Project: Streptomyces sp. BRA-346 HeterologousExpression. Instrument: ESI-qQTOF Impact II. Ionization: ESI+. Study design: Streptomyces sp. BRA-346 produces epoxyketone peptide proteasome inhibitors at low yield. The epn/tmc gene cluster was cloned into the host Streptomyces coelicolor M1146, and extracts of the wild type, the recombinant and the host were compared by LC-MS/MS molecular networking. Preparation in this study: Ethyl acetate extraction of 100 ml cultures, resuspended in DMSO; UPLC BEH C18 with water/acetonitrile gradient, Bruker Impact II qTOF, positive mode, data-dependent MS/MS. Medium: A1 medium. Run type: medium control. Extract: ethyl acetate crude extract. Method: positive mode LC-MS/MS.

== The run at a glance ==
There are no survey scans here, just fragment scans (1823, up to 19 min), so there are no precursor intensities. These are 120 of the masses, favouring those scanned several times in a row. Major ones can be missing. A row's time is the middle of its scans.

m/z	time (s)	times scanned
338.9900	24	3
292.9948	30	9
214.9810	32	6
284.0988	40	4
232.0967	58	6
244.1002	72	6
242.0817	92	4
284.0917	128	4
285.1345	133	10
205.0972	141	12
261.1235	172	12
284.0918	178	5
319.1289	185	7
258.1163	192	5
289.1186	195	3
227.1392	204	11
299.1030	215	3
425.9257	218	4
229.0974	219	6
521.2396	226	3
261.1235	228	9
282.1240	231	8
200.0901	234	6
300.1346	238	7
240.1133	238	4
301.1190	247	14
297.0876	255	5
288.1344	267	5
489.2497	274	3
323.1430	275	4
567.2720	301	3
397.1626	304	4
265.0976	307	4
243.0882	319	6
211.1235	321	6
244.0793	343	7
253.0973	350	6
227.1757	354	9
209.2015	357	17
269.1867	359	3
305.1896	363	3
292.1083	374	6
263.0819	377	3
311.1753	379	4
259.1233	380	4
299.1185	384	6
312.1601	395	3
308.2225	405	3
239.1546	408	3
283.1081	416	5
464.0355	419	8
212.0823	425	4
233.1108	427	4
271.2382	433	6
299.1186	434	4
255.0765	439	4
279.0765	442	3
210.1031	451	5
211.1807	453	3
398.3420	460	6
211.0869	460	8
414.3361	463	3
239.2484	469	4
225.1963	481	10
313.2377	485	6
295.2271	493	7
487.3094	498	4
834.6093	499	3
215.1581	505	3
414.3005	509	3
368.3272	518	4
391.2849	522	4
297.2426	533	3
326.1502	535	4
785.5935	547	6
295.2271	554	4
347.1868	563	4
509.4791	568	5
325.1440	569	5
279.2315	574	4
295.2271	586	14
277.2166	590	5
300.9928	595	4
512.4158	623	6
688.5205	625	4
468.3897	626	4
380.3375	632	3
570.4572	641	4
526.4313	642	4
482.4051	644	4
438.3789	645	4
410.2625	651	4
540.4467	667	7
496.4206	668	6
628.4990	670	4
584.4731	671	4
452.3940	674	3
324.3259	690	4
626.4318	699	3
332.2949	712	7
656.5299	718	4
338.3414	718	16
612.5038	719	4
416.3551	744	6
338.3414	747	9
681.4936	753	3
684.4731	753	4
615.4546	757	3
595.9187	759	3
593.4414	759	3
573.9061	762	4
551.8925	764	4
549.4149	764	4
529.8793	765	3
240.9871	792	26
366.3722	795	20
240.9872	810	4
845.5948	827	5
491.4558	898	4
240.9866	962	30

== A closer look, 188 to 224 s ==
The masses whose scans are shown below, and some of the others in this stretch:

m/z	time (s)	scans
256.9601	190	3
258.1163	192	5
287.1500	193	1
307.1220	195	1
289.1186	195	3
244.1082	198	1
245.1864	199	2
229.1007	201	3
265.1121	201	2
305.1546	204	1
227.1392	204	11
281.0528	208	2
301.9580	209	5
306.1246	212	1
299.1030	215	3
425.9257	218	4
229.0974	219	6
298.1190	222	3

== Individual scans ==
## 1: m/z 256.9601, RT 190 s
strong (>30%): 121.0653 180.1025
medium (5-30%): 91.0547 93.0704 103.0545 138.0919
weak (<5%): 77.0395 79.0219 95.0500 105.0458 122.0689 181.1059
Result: Unassigned.

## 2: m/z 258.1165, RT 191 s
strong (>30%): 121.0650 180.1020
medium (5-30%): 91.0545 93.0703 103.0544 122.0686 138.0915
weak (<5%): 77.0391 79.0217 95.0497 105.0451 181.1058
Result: The ion is C12H20NO3S+. (p = 0.96).
Peaks: 91.0545 C7H7+; 93.0703 C7H9+; 103.0544 C8H7+; 121.0650 C8H9O+; 138.0915 C8H12NO+; 180.1020 C10H14NO2+ (loss of C2H6OS)

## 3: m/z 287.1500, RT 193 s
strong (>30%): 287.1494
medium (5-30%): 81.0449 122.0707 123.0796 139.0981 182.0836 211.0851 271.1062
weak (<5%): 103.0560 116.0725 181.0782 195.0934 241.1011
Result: Fragments with one fitting formula: 139.0981 C6H11N4+, 81.0449 C4H5N2+.

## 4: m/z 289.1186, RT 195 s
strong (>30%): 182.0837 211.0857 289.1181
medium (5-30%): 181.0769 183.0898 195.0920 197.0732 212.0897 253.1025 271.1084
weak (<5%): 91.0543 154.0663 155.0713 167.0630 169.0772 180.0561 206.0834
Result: Likely formula C15H16N2O4 ([M+H]+, ion C15H17N2O4+). (p = 1.00).
Peaks: 154.0663 C11H8N+; 181.0769 C12H9N2+; 182.0837 C12H10N2+•; 195.0920 C13H11N2+ (loss of C2H6O4); 211.0857 C10H13NO4+•; 271.1084 C15H15N2O3+ (loss of H2O); 289.1181 precursor
Ranked candidates for C15H16N2O4 [M+H]+: 15% OCC(O)C(O)C(O)c1nccc2c1[nH]c1ccccc12 (in silico); 85% none of these

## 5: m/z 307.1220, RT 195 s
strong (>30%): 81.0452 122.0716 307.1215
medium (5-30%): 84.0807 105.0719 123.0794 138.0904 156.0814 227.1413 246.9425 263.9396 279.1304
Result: Fragments with one fitting formula: 156.0814 C11H10N+, 122.0716 C6H8N3+, 84.0807 C5H10N+, 81.0452 C4H5N2+. Ranked ion formulas (unconfirmed): C14H19N4O2S+ 0.11.

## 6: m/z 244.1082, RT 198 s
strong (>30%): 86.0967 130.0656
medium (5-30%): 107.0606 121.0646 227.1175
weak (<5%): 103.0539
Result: Likely formula C13H13N3O2 ([M+H]+, ion C13H14N3O2+). (p = 0.79).
Peaks: 107.0606 C6H7N2+; 121.0646 C8H9O+; 130.0656 C9H8N+

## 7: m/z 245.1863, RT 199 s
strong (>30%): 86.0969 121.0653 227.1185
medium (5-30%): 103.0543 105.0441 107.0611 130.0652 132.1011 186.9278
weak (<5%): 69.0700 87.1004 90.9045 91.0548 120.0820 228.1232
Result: Likely formula C12H24N2O3 ([M+H]+, ion C12H25N2O3+). (p = 0.85). Likely class: Carboxylic acids and derivatives.
Peaks: 69.0700 C5H9+; 86.0969 C5H12N+; 91.0548 C7H7+; 103.0543 C8H7+; 107.0611 C6H7N2+; 121.0653 C8H9O+; 130.0652 C9H8N+
Ranked candidates for C12H24N2O3 [M+H]+: 23% Leucylleucine, CC(C)CC(N)C(=O)NC(CC(C)C)C(=O)O; 9% H-Leu-Ile-OH, CCC(C)C(NC(=O)C(N)CC(C)C)C(=O)O; 68% none of these

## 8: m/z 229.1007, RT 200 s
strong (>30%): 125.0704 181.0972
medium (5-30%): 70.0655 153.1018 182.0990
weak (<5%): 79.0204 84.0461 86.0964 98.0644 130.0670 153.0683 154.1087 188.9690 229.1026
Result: Ion formula probably C10H17N2O2S+. This spectrum alone may not be enough to confirm it. (p = 0.82).
Peaks: 70.0655 C4H8N+; 181.0972 C9H13N2O2+ (loss of CH4S); 229.1026 precursor
Ranked candidates for C10H16N2O2S [M+H]+: 42% cyclo(methionylpropyl), CSCCC1NC(=O)C2CCCN2C1=O; 58% none of these

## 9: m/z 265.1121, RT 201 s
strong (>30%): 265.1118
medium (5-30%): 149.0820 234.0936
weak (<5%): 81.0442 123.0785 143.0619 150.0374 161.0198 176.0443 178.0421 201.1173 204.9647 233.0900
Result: Ion formula probably C12H17N4OS+. (p = 0.89).
Peaks: 81.0442 C4H5N2+; 143.0619 C9H7N2+; 149.0820 C7H9N4+; 150.0374 C8H8NS+; 234.0936 C11H14N4S+•; 265.1118 precursor

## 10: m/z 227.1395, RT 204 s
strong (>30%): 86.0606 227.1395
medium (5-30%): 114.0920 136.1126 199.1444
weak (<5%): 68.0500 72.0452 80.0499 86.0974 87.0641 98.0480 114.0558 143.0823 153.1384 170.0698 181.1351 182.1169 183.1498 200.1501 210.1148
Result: [M+H]+, C11H18N2O3, CC(C)CC1NC(=O)C2CC(O)CN2C1=O, cyclo(L-Leu-L-4-Hyp) [level 2] Isomers are not excluded. Compound class: Organic acids and derivatives / Carboxylic acids and derivatives.
Peaks: 68.0500 C4H6N+; 72.0452 C3H6NO+; 80.0499 C5H6N+; 86.0606 C4H8NO+; 86.0974 C5H12N+; 114.0558 C5H8NO2+; 114.0920 C6H12NO+; 136.1126 C9H14N+ (loss of C2H5NO3); 143.0823 C6H11N2O2+ (loss of C5H8O); 153.1384 C9H17N2+ (loss of C2H2O3); 181.1351 C10H17N2O+ (loss of CH2O2); 199.1444 C10H19N2O2+ (loss of CO); 227.1395 precursor

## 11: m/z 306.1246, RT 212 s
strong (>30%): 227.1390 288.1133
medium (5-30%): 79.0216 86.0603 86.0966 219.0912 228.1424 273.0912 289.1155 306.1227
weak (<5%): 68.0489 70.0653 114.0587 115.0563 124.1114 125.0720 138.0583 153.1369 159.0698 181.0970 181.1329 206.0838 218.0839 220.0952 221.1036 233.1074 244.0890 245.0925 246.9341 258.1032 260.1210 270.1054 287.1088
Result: Fragments with one fitting formula: 86.0966 C5H12N+, 86.0603 C4H8NO+.

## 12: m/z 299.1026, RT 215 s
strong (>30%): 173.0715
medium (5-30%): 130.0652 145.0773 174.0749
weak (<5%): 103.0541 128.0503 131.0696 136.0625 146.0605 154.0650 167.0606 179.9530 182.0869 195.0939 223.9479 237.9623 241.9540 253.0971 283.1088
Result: Best formula C16H14N2O4 as [M+H]+; not identified further.
Peaks: 130.0652 C9H8N+; 145.0773 C9H9N2+; 173.0715 C10H9N2O+

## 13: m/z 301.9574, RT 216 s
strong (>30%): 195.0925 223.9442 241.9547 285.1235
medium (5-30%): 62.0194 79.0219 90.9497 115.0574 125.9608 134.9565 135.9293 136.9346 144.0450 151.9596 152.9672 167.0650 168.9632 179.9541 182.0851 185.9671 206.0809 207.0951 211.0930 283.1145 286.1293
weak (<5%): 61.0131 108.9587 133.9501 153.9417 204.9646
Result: Reads as inorganic or metal-containing ion. This scan alone may not settle the call. (p = 0.78)

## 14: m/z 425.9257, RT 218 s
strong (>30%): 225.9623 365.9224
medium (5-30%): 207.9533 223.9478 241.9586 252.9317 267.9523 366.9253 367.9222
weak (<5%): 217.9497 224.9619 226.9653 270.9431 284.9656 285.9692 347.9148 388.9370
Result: Reads as inorganic or metal-containing ion. (p = 0.80)

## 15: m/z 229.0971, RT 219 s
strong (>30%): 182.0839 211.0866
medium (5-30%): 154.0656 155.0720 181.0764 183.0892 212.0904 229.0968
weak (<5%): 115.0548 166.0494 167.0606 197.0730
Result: Likely formula C13H12N2O2 ([M+H]+, ion C13H13N2O2+). (p = 0.99).
Peaks: 115.0548 C9H7+; 154.0656 C11H8N+ (loss of C2H5NO2); 181.0764 C12H9N2+ (loss of CH4O2); 182.0839 C12H10N2+•; 211.0866 C13H11N2O+ (loss of H2O); 229.0968 precursor
Ranked candidates for C13H12N2O2 [M+H]+: 48% 1-(9H-pyrido[3,4-b]indol-1-yl)ethane-1,2-diol, OCC(O)c1nccc2c1[nH]c1ccccc12; 6% [1-(hydroxymethyl)-9H-pyrido[3,4-b]indol-3-yl]methanol, OCc1cc2c([nH]c3ccccc32)c(CO)n1; 5% [6-(hydroxymethyl)-1H-benzo[f]benzimidazol-7-yl]methanol, OCc1cc2cc3nc[nH]c3cc2cc1CO; 41% none of these

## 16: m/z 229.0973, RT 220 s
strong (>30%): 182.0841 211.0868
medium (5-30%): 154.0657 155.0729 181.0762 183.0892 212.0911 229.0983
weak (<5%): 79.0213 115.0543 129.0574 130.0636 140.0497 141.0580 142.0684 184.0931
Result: Level 3: related to the [M+H]+ ion of Velnacrine, Nc1c2c(nc3ccccc13)CCCC2O, with +O -H2 (+13.9793 Da). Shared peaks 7, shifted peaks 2. That gives C13H12N2O2 ([M+H]+). Suggests CH2 oxidized to a carbonyl. The link is tentative.
Peaks: 115.0543 C9H7+; 154.0657 C11H8N+ (loss of C2H5NO2); 181.0762 C12H9N2+ (loss of CH4O2); 182.0841 C12H10N2+•; 211.0868 C13H11N2O+ (loss of H2O); 229.0983 precursor

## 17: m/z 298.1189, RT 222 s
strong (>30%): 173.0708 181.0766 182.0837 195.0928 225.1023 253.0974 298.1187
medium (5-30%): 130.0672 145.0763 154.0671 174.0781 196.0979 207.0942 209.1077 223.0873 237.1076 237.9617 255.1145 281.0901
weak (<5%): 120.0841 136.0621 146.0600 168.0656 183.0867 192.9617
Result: Likely formula C16H15N3O3 ([M+H]+, ion C16H16N3O3+). (p = 0.77).
Peaks: 145.0763 C9H9N2+; 146.0600 C9H8NO+; 168.0656 C8H10NO3+; 173.0708 C10H9N2O+; 181.0766 C12H9N2+; 182.0837 C12H10N2+•; 195.0928 C13H11N2+; 209.1077 C14H13N2+ (loss of C2H3NO3); 223.0873 C14H11N2O+ (loss of C2H5NO2); 225.1023 C14H13N2O+ (loss of C2H3NO2); 253.0974 C15H13N2O2+ (loss of CH3NO); 255.1145 C15H15N2O2+ (loss of HNCO); 298.1187 precursor

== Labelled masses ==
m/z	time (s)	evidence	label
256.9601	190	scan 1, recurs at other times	unknown (perhaps background, or a peak's tail)
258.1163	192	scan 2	C12H20NO3S+
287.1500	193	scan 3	unknown
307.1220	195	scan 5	unknown
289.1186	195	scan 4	probably C15H16N2O4 [M+H]+
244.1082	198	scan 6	probably C13H13N3O2 [M+H]+
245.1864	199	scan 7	probably C12H24N2O3 [M+H]+
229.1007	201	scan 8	tentatively C10H17N2O2S+
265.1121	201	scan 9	tentatively C12H17N4OS+
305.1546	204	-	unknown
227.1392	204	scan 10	putatively cyclo(L-Leu-L-4-Hyp) or an isomer, C11H18N2O3 [M+H]+
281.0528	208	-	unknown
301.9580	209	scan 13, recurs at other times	probably an inorganic or metal-containing ion (perhaps background, or a peak's tail)
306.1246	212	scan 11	unknown
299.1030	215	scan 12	probably C16H14N2O4 [M+H]+
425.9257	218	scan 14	probably an inorganic or metal-containing ion
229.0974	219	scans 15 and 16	probably C13H12N2O2 [M+H]+
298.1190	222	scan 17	probably C16H15N3O3 [M+H]+